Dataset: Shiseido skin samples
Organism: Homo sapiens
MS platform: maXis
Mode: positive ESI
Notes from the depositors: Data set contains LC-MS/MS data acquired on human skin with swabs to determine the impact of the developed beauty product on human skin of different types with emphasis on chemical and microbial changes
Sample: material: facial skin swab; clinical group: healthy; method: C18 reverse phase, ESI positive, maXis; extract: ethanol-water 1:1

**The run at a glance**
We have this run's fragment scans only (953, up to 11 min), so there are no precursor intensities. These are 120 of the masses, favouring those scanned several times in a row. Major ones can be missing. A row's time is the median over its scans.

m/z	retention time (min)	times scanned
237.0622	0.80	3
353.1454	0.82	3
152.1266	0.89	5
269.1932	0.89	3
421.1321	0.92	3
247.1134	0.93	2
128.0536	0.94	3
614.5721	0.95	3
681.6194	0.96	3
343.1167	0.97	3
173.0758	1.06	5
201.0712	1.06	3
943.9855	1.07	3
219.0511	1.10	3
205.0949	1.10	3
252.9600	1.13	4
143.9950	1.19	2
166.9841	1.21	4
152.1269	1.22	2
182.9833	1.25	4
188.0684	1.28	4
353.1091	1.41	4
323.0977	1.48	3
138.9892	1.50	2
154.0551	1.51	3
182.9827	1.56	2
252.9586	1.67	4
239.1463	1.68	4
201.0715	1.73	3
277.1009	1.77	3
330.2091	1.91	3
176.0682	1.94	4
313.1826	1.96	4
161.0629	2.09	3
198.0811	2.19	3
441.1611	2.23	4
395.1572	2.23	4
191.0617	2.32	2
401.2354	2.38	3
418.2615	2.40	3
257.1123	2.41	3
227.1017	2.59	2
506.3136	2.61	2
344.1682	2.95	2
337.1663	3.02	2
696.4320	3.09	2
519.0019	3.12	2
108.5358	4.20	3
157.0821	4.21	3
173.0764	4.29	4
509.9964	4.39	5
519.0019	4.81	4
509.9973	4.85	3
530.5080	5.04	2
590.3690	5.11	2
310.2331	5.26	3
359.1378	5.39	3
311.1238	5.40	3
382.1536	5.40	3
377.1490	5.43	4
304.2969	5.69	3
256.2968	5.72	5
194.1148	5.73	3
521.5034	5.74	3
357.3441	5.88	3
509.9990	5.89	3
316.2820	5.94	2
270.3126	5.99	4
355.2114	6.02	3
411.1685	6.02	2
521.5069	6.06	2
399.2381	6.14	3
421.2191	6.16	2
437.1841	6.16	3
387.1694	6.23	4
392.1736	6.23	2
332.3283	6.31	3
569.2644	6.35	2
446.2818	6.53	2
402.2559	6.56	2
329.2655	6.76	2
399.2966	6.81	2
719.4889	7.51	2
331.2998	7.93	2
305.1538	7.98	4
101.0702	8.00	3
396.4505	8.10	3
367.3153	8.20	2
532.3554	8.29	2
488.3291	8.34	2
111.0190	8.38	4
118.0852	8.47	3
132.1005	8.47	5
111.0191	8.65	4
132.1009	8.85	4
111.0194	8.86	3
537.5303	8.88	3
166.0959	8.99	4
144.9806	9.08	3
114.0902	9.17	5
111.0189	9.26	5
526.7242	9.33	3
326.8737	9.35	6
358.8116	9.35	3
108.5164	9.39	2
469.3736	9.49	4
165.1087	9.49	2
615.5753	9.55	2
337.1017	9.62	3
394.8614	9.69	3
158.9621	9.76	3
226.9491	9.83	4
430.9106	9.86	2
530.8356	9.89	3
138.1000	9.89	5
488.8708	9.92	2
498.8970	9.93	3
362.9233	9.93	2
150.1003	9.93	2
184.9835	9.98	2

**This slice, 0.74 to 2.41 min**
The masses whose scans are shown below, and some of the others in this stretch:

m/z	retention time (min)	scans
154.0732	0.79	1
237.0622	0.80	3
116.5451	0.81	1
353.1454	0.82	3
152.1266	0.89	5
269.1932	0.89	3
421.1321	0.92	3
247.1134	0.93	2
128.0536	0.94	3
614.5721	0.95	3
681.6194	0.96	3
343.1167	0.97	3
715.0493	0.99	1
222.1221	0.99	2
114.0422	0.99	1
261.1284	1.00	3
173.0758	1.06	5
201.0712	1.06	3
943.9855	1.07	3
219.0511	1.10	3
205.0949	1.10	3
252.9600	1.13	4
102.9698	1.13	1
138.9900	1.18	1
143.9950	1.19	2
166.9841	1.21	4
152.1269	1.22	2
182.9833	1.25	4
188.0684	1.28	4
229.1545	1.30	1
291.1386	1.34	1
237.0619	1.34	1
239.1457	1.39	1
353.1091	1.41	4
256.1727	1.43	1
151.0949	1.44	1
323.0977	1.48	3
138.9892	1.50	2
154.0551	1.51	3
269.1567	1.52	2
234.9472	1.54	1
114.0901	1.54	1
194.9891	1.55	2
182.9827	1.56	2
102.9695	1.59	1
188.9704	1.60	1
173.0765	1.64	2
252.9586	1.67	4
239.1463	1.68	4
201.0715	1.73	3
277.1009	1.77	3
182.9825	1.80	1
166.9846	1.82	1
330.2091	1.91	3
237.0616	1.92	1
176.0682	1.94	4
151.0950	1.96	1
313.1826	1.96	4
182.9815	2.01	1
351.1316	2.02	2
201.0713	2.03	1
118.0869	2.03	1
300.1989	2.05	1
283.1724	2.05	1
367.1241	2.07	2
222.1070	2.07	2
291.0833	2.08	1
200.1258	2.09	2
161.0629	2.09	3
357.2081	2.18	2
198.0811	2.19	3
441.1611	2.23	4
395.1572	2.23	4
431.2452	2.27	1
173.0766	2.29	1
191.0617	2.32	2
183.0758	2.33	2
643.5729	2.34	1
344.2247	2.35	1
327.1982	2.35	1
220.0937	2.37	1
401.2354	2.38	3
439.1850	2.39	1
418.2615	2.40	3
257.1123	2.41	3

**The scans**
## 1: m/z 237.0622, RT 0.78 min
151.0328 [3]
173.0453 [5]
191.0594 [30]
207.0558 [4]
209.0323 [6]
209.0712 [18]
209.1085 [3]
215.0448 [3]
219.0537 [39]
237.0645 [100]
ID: Likely metal adduct ion.

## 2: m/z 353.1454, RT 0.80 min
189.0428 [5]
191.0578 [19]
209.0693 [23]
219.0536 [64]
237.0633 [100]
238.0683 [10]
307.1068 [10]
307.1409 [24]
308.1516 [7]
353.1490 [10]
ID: Ion formula probably C20H21N2O4+.
Annotated peaks:
- 353.1490 C20H21N2O4+ precursor
- 307.1409 C19H19N2O2+ (loss of CH2O2)
- 307.1068 C18H15N2O3+ (loss of C2H6O)
- 237.0633 C14H9N2O2+ (loss of C6H12O2)
- 209.0693 C13H9N2O+ (loss of C7H12O3)

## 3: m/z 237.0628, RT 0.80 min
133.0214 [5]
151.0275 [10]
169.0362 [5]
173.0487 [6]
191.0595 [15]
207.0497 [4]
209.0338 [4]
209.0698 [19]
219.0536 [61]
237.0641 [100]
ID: Likely metal adduct ion.

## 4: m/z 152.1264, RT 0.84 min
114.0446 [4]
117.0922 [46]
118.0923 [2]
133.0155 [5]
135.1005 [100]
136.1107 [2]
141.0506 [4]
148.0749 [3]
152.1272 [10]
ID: C6H18NO3+; most likely C6H14O3 as [M+NH4]+. No structure assigned.
Annotated peaks:
- 152.1272 C6H18NO3+ precursor
- 135.1005 C6H15O3+ (loss of NH3)
- 117.0922 C6H13O2+ (loss of H2O + NH3)
Chance of each structure for C6H14O3 [M+NH4]+:
- 1,1'-oxydi-2-propanol, CC(O)COCC(C)O (0.17)
- poly(propylene glycol) macromolecule, CC(O)COC(C)CO (0.12)
- 3-(3-hydroxypropoxy)propan-1-ol, OCCCOCCCO (0.07)
- not listed (0.64)

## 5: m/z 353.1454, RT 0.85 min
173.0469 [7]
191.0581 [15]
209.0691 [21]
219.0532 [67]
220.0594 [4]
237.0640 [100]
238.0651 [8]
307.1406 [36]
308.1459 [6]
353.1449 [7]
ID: Ion formula probably C20H21N2O4+. A better scan would help confirm this.
Annotated peaks:
- 237.0640 C14H9N2O2+ (loss of C6H12O2)

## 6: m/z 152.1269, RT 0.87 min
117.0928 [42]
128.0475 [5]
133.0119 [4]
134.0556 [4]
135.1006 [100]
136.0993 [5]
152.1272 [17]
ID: C6H18NO3+; most likely C6H14O3 as [M+NH4]+. No structure assigned. Class: Organooxygen compounds.
Annotated peaks:
- 152.1272 C6H18NO3+ precursor
- 135.1006 C6H15O3+ (loss of NH3)
- 117.0928 C6H13O2+ (loss of H2O + NH3)
Chance of each structure for C6H14O3 [M+NH4]+:
- 1,1'-oxydi-2-propanol, CC(O)COCC(C)O (0.17)
- poly(propylene glycol) macromolecule, CC(O)COC(C)CO (0.12)
- 3-(3-hydroxypropoxy)propan-1-ol, OCCCOCCCO (0.07)
- not listed (0.64)

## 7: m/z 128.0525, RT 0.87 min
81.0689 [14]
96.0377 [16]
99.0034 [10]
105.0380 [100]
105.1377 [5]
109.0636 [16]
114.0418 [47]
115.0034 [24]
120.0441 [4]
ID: Ion formula probably C6H10NS+. A better scan would help confirm this. Much of the strong signal is not assigned to this ion.

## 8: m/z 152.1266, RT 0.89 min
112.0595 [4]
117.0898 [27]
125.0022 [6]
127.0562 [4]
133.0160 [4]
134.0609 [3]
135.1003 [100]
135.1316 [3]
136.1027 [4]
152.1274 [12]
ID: C6H18NO3+; most likely C6H14O3 as [M+NH4]+. No structure assigned.
Annotated peaks:
- 152.1274 C6H18NO3+ precursor
- 135.1003 C6H15O3+ (loss of NH3)
- 117.0898 C6H13O2+ (loss of H2O + NH3)
Chance of each structure for C6H14O3 [M+NH4]+:
- 1,1'-oxydi-2-propanol, CC(O)COCC(C)O (0.17)
- poly(propylene glycol) macromolecule, CC(O)COC(C)CO (0.12)
- 3-(3-hydroxypropoxy)propan-1-ol, OCCCOCCCO (0.07)
- not listed (0.64)

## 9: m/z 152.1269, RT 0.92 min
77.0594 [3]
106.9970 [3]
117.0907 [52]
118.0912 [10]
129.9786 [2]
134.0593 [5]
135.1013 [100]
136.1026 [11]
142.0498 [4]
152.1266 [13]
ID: C6H18NO3+; most likely C6H14O3 as [M+NH4]+. No structure assigned.
Annotated peaks:
- 152.1266 C6H18NO3+ precursor
- 135.1013 C6H15O3+ (loss of NH3)
- 117.0907 C6H13O2+ (loss of H2O + NH3)
Chance of each structure for C6H14O3 [M+NH4]+:
- 1,1'-oxydi-2-propanol, CC(O)COCC(C)O (0.17)
- poly(propylene glycol) macromolecule, CC(O)COC(C)CO (0.12)
- 3-(3-hydroxypropoxy)propan-1-ol, OCCCOCCCO (0.07)
- not listed (0.64)

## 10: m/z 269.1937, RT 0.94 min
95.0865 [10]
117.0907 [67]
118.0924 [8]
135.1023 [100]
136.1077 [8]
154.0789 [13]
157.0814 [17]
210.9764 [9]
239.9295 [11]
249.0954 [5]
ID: Appears at about the same time as scan 4, and together they fit one molecule, C6H14O3, as [M+NH4]+ there and [2M+H]+ here. So this ion is probably C12H29O6+.
Annotated peaks:
- 135.1023 C6H15O3+ (loss of C6H14O3)
- 117.0907 C6H13O2+
- 95.0865 C7H11+

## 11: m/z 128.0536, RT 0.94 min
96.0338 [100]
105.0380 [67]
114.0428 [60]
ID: Ion formula C6H10NS+; adduct and structure open. A better scan would help confirm this. Much of the strong signal is not assigned to this ion.

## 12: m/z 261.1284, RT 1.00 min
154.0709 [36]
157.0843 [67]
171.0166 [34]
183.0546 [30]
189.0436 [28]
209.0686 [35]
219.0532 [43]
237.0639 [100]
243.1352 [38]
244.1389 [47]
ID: Ion formula probably C10H22NaO6+. This ion alone may not settle the call.

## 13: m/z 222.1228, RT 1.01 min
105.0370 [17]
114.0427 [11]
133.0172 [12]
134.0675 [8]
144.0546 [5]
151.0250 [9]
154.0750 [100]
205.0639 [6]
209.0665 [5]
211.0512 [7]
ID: Ranked ion formulas (unconfirmed): C11H16N3O2+, score 0.10. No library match.

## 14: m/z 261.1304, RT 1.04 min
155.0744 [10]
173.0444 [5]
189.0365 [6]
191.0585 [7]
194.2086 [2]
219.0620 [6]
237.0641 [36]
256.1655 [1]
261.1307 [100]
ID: Ion formula probably C10H22NaO6+. This ion alone may not settle the call.

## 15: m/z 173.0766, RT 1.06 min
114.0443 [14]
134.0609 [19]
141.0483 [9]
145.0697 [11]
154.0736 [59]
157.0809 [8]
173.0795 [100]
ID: Ion formula probably C6H14NaO4+. This ion alone may not settle the call. Much of the strong signal is not assigned to this ion.

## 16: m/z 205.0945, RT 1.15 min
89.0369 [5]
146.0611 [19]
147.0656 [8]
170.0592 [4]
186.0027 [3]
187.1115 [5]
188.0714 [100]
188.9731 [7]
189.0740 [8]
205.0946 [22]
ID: Tryptophan, NC(Cc1c[nH]c2ccccc12)C(=O)O; C11H12N2O2, [M+H]+. No standard was run.
Annotated peaks:
- 188.0714 C11H10NO2+ (loss of NH3)
- 170.0592 C11H8NO+ (loss of H2O + NH3)
- 146.0611 C9H8NO+ (loss of C2H5NO)
- 89.0369 C7H5+ (loss of C4H8N2O2)
Chance of each structure for C11H12N2O2 [M+H]+:
- Tryptophan, NC(Cc1c[nH]c2ccccc12)C(=O)O (0.93)
- not listed (0.07)

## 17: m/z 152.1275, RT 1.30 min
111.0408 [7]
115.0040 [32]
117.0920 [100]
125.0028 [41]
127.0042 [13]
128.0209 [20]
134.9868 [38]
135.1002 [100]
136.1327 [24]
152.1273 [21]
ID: C6H18NO3+; most likely C6H14O3 as [M+NH4]+. No structure assigned.
Annotated peaks:
- 152.1273 C6H18NO3+ precursor
- 135.1002 C6H15O3+ (loss of NH3)
- 117.0920 C6H13O2+ (loss of H2O + NH3)
Chance of each structure for C6H14O3 [M+NH4]+:
- 2-(2-Ethoxyethoxy)ethanol, CCOCCOCCO (0.10)
- Diglyme, COCCOCCOC (0.07)
- 1,1'-oxydi-2-propanol, CC(O)COCC(C)O (0.04)
- 3-(3-hydroxypropoxy)propan-1-ol, OCCCOCCCO (0.03)
- not listed (0.76)

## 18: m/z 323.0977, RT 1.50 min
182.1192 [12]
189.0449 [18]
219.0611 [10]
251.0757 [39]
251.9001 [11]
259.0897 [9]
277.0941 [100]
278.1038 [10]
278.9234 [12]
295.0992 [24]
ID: Ion formula probably C16H16N2NaO4+.
Annotated peaks:
- 277.0941 C15H14N2NaO2+ (loss of CH2O2)
- 219.0611 C10H12NaO4+ (loss of C6H4N2)

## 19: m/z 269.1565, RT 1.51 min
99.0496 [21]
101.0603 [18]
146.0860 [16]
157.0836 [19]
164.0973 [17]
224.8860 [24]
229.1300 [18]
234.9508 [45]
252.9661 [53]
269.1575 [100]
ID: Ion formula probably C11H25O7+. A better scan would help confirm this. Much of the strong signal is not assigned to this ion.

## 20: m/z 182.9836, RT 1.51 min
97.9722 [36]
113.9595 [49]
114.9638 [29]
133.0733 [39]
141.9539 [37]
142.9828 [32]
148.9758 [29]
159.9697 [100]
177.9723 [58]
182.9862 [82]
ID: Likely inorganic or metal-containing ion. A better scan would help confirm this.

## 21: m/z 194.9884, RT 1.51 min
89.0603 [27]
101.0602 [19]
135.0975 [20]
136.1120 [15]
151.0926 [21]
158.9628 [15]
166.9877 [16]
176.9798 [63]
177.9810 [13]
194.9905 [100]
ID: Ion formula C6H4NaO6+; adduct and structure open. A better scan would help confirm this.

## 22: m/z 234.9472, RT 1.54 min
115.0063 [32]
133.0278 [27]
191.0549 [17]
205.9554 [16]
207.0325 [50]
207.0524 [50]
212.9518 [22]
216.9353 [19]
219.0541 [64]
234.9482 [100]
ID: Mass differences fit H2O to 216.9353. Formula: undetermined. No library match.

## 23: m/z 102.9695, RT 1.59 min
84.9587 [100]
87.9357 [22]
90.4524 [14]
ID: Likely inorganic or metal-containing ion. A better scan would help confirm this.

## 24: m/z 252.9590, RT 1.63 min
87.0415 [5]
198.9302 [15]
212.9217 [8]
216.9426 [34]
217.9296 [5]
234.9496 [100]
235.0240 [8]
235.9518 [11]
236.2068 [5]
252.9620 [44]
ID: Likely inorganic or metal-containing ion.

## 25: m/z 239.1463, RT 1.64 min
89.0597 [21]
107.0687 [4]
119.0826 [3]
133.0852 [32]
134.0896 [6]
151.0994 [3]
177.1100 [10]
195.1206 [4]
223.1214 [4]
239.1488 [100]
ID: Likely pentaethylene glycol, OCCOCCOCCOCCOCCO (C10H22O6, [M+H]+). A better scan would help confirm this.
Annotated peaks:
- 239.1488 C10H23O6+ precursor
- 195.1206 C8H19O5+ (loss of C2H4O)
- 133.0852 C6H13O3+ (loss of C4H10O3)
- 107.0687 C4H11O3+ (loss of C6H12O3)
- 89.0597 C4H9O2+ (loss of C6H14O4)
Chance of each structure for C10H22O6 [M+H]+:
- pentaethylene glycol, OCCOCCOCCOCCOCCO (0.82)
- not listed (0.18)

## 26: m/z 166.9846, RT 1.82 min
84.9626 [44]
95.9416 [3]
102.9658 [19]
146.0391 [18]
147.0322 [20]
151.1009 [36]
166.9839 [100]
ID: Likely inorganic or metal-containing ion. A better scan would help confirm this.

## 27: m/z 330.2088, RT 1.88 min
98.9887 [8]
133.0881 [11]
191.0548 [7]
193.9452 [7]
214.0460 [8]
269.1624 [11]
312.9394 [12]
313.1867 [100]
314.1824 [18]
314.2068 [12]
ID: Ion formula probably C20H28NO3+. A better scan would help confirm this.

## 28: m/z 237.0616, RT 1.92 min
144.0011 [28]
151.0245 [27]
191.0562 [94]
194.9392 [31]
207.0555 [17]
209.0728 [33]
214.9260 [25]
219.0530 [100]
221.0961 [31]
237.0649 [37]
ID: Likely metal adduct ion. A better scan would help confirm this.

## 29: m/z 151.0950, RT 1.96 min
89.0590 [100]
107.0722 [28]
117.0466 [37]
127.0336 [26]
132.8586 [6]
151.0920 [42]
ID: Ion formula probably C6H15O4+. A better scan would help confirm this.
Annotated peaks:
- 107.0722 C4H11O3+ (loss of C2H4O)
- 89.0590 C4H9O2+ (loss of C2H6O2)
Chance of each structure for C6H14O4 [M+H]+:
- Triethylene glycol, OCCOCCOCCO (0.22)
- not listed (0.78)

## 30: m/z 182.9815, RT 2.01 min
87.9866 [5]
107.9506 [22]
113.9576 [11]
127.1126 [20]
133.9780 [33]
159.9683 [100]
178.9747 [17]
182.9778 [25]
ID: Likely inorganic or metal-containing ion. A better scan would help confirm this.

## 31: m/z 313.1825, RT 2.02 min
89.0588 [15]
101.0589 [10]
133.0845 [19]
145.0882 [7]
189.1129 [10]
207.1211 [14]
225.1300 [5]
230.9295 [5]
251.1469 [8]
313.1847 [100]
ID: C13H29O8+; most likely C13H28O8 as [M+H]+. No structure assigned. Class: Glycerolipids. A better scan would help confirm this.
Annotated peaks:
- 313.1847 C13H29O8+ precursor
- 251.1469 C11H23O6+ (loss of C2H6O2)
- 207.1211 C9H19O5+ (loss of C4H10O3)
- 133.0845 C6H13O3+ (loss of C7H16O5)
- 101.0589 C5H9O2+
- 89.0588 C4H9O2+
Chance of each structure for C13H28O8 [M+H]+:
- OCCOCCOCCOCC(O)COCCOCCO (in silico) (0.08)
- pentaerythritol ethoxylate (3/4 EO/OH), OCCOCC(COCCO)(COCCO)COCCO (0.05)
- not listed (0.87)

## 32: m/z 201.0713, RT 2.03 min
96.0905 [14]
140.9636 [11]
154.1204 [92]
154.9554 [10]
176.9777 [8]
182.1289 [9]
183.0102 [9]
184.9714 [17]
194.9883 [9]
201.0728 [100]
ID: Likely inorganic or metal-containing ion. A better scan would help confirm this.

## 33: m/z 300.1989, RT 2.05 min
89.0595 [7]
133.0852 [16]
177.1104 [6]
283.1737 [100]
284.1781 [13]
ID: Hexaethylene glycol, OCCOCCOCCOCCOCCOCCO; C12H26O7, [M+NH4]+. No standard was run.
Annotated peaks:
- 283.1737 C12H27O7+ (loss of NH3)
- 133.0852 C6H13O3+
- 89.0595 C4H9O2+
Chance of each structure for C12H26O7 [M+NH4]+:
- Hexaethylene glycol, OCCOCCOCCOCCOCCOCCO (0.96)
- not listed (0.04)

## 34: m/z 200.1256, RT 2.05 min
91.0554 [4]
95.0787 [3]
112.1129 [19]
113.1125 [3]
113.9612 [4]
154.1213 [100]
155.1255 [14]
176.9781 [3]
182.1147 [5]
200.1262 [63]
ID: C10H18NO3+; most likely C10H17NO3 as [M+H]+. No structure assigned. Class: Carboxylic acids and derivatives.
Annotated peaks:
- 200.1262 C10H18NO3+ precursor
- 154.1213 C9H16NO+ (loss of CH2O2)
- 112.1129 C7H14N+ (loss of C3H4O3)
Chance of each structure for C10H17NO3 [M+H]+:
- 4-(acetamidomethyl)cyclohexane-1-carboxylic acid, CC(=O)NCC1CCC(C(=O)O)CC1 (0.27)
- 1-acetamido-4-methylcyclohexane-1-carboxylic acid, CC(=O)NC1(C(=O)O)CCC(C)CC1 (0.07)
- 2-acetamido-2-cyclohexylacetic acid, CC(=O)NC(C(=O)O)C1CCCCC1 (0.06)
- not listed (0.60)

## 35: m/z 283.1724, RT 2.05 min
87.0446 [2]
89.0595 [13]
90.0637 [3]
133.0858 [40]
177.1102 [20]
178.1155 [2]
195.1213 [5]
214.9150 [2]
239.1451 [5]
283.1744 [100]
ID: Appears at about the same time as scan 33, and the two masses fit one molecule, C12H26O7, as [M+NH4]+ there and [M+H]+ here. So this ion is probably C12H27O7+.
Annotated peaks:
- 283.1744 C12H27O7+ precursor
- 195.1213 C8H19O5+ (loss of C4H8O2)
- 177.1102 C8H17O4+ (loss of C4H10O3)
- 133.0858 C6H13O3+ (loss of C6H14O4)
- 89.0595 C4H9O2+ (loss of C8H18O5)
- 87.0446 C4H7O2+

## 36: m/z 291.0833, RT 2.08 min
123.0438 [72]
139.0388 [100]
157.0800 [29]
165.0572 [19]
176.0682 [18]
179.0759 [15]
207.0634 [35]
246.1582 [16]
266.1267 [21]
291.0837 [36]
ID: C15H15O6+; most likely C15H14O6 as [M+H]+. No structure assigned. A better scan would help confirm this.
Annotated peaks:
- 291.0837 C15H15O6+ precursor
- 207.0634 C11H11O4+ (loss of C4H4O2)
- 139.0388 C7H7O3+ (loss of C8H8O3)
- 123.0438 C7H7O2+ (loss of C8H8O4)
Chance of each structure for C15H14O6 [M+H]+:
- epicatechin, Oc1cc(O)c2c(c1)OC(c1ccc(O)c(O)c1)C(O)C2 (0.21)
- 3`,4,4`,5,7-Pentahydroxyflavan, Oc1cc(O)c2c(c1)OC(c1ccc(O)c(O)c1)CC2O (0.05)
- not listed (0.74)

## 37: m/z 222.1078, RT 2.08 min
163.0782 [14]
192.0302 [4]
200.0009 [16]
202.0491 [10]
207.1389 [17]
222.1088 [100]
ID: Elutes with scan 34, and together they fit one molecule, C10H17NO3, as [M+H]+ there and [M+Na]+ here. That would make the ion C10H17NNaO3+.

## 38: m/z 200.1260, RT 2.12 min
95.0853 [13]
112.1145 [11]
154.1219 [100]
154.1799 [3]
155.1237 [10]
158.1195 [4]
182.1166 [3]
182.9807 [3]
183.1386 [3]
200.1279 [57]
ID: C10H18NO3+; most likely C10H17NO3 as [M+H]+. No structure assigned.
Annotated peaks:
- 200.1279 C10H18NO3+ precursor
- 154.1219 C9H16NO+ (loss of CH2O2)
- 95.0853 C7H11+ (loss of C3H7NO3)
Chance of each structure for C10H17NO3 [M+H]+:
- 4-(acetamidomethyl)cyclohexane-1-carboxylic acid, CC(=O)NCC1CCC(C(=O)O)CC1 (0.27)
- 1-acetamido-4-methylcyclohexane-1-carboxylic acid, CC(=O)NC1(C(=O)O)CCC(C)CC1 (0.07)
- 2-acetamido-2-cyclohexylacetic acid, CC(=O)NC(C(=O)O)C1CCCCC1 (0.06)
- not listed (0.60)

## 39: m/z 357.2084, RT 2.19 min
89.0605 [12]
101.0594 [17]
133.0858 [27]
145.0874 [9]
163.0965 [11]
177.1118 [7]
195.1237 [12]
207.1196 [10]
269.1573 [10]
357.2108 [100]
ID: C15H33O9+; most likely C15H32O9 as [M+H]+. No structure assigned.
Annotated peaks:
- 357.2108 C15H33O9+ precursor
- 269.1573 C11H25O7+ (loss of C4H8O2)
- 195.1237 C8H19O5+ (loss of C7H14O4)
- 177.1118 C8H17O4+ (loss of C7H16O5)
- 163.0965 C7H15O4+ (loss of C8H18O5)
- 145.0874 C7H13O3+
- 133.0858 C6H13O3+
- 101.0594 C5H9O2+
- 89.0605 C4H9O2+
Chance of each structure for C15H32O9 [M+H]+:
- 1,3-bis[2-[2-(2-hydroxyethoxy)ethoxy]ethoxy]propan-2-ol, OCCOCCOCCOCC(O)COCCOCCOCCO (0.08)
- OCCOCCOCC(COCCOCCO)OCCOCCO (0.08)
- OCCOCCOCCOCCOCCOCCOCC(O)CO (0.04)
- not listed (0.80)

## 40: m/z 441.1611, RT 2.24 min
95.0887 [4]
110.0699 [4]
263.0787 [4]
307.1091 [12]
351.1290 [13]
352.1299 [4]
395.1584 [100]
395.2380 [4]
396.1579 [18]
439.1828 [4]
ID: Mass differences fit CH2O2 to 395.1584. Ranked ion formulas (unconfirmed): C22H25N4O4S+, score 0.10. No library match.

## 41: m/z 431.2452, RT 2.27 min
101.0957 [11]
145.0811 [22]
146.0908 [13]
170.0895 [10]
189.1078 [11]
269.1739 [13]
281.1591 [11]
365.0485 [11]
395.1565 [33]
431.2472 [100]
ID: Fragments with one fitting formula: 146.0908 C5H12N3O2+. Formula: undetermined. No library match.

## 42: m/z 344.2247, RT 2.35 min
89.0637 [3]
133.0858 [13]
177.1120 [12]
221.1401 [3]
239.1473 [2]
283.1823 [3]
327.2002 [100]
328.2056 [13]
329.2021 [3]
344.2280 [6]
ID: heptaethylene glycol, OCCOCCOCCOCCOCCOCCOCCO; C14H30O8, [M+NH4]+. No standard was run.
Annotated peaks:
- 344.2280 C14H34NO8+ precursor
- 327.2002 C14H31O8+ (loss of NH3)
- 177.1120 C8H17O4+
- 133.0858 C6H13O3+
Chance of each structure for C14H30O8 [M+NH4]+:
- heptaethylene glycol, OCCOCCOCCOCCOCCOCCOCCO (0.97)
- not listed (0.03)

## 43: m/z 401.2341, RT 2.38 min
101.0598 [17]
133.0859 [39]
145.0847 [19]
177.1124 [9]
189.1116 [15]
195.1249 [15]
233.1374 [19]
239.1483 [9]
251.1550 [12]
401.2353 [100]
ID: C17H37O10+; most likely C17H36O10 as [M+H]+. No structure assigned.
Annotated peaks:
- 401.2353 C17H37O10+ precursor
- 239.1483 C10H23O6+ (loss of C7H14O4)
- 195.1249 C8H19O5+
- 189.1116 C9H17O4+
- 177.1124 C8H17O4+
- 145.0847 C7H13O3+
- 133.0859 C6H13O3+
- 101.0598 C5H9O2+

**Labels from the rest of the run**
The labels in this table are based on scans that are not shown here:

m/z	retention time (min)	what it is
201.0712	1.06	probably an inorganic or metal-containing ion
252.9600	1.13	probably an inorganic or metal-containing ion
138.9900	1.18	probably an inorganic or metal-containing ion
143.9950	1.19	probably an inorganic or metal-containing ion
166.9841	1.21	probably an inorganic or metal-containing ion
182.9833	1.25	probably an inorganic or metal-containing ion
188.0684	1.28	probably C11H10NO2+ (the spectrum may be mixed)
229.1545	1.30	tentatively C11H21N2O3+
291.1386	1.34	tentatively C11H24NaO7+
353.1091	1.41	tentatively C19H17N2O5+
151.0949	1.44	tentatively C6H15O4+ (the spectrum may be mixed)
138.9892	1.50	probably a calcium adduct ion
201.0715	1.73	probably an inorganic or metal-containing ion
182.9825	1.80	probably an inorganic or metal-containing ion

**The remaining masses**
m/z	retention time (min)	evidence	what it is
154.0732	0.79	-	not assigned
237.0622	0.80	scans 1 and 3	probably a metal adduct ion
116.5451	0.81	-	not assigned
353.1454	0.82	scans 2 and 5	tentatively C20H21N2O4+
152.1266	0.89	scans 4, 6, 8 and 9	probably C6H14O3 [M+NH4]+
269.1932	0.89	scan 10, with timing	probably [2M+H]+ of the molecule that gives 152.1266 (C6H14O3)
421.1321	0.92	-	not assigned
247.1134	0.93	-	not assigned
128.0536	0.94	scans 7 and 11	tentatively C6H10NS+ (the spectrum may be mixed)
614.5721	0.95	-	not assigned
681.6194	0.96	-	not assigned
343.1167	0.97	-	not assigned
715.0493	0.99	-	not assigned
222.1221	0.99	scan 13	not assigned
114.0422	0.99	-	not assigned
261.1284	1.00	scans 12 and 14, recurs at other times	tentatively C10H22NaO6+ (perhaps background, or a peak's tail)
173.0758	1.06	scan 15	tentatively C6H14NaO4+ (the spectrum may be mixed)
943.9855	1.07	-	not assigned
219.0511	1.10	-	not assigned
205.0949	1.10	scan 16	Tryptophan, C11H12N2O2 [M+H]+
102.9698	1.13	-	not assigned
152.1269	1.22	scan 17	probably C6H14O3 [M+NH4]+
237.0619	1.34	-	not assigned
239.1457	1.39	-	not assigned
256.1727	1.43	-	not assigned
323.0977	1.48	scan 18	tentatively C16H16N2NaO4+
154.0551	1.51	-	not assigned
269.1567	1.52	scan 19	tentatively C11H25O7+ (the spectrum may be mixed)
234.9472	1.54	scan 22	not assigned
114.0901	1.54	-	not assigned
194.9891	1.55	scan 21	probably C6H4NaO6+
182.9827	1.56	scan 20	probably an inorganic or metal-containing ion
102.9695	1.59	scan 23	probably an inorganic or metal-containing ion
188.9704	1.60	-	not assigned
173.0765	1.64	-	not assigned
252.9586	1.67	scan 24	probably an inorganic or metal-containing ion
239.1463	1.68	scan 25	likely pentaethylene glycol, C10H22O6 [M+H]+, usually a lab contaminant
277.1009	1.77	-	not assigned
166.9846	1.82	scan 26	probably an inorganic or metal-containing ion
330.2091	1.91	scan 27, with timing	tentatively C20H28NO3+, though it may just be [M+NH4]+ of the molecule that gives 313.1826 (C13H28O8)
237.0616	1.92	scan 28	probably a metal adduct ion
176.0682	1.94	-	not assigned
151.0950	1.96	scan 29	tentatively C6H15O4+
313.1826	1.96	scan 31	probably C13H28O8 [M+H]+
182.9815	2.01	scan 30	probably an inorganic or metal-containing ion
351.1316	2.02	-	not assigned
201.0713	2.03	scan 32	probably an inorganic or metal-containing ion
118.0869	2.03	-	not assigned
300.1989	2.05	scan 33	Hexaethylene glycol, C12H26O7 [M+NH4]+, usually a lab contaminant
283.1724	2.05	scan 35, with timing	probably [M+H]+ of the molecule that gives 300.1989 (Hexaethylene glycol), usually a lab contaminant
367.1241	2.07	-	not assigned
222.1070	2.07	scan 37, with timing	probably [M+Na]+ of the molecule that gives 200.1258 (C10H17NO3)
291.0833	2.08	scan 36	probably C15H14O6 [M+H]+
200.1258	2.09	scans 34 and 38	probably C10H17NO3 [M+H]+
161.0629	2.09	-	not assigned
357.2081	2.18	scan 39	probably C15H32O9 [M+H]+
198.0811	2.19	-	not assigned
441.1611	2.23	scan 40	not assigned
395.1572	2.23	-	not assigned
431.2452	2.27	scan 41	not assigned
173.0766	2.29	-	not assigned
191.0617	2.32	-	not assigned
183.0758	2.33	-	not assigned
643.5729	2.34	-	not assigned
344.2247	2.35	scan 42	heptaethylene glycol, C14H30O8 [M+NH4]+, usually a lab contaminant
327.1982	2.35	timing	probably [M+H]+ of the molecule that gives 344.2247 (heptaethylene glycol), usually a lab contaminant
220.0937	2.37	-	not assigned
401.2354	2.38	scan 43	probably C17H36O10 [M+H]+
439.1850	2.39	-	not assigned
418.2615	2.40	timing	probably [M+NH4]+ of the molecule that gives 401.2354 (C17H36O10)
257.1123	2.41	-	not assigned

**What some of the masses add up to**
- At 0.89 min, 2 masses probably come from one molecule, C6H14O3: 152.1266 [M+NH4]+ and 269.1932 [2M+H]+.
- At 2.05 min, 2 masses probably come from one molecule, Hexaethylene glycol (C12H26O7), usually a lab contaminant: 300.1989 [M+NH4]+ and 283.1724 [M+H]+.
- At 2.09 min, 2 masses probably come from one molecule, C10H17NO3: 200.1258 [M+H]+ and 222.1070 [M+Na]+.
- At 2.35 min, 2 masses probably come from one molecule, heptaethylene glycol (C14H30O8), usually a lab contaminant: 344.2247 [M+NH4]+ and 327.1982 [M+H]+.
- At 2.38 min, 2 masses probably come from one molecule, C17H36O10: 401.2354 [M+H]+ and 418.2615 [M+NH4]+.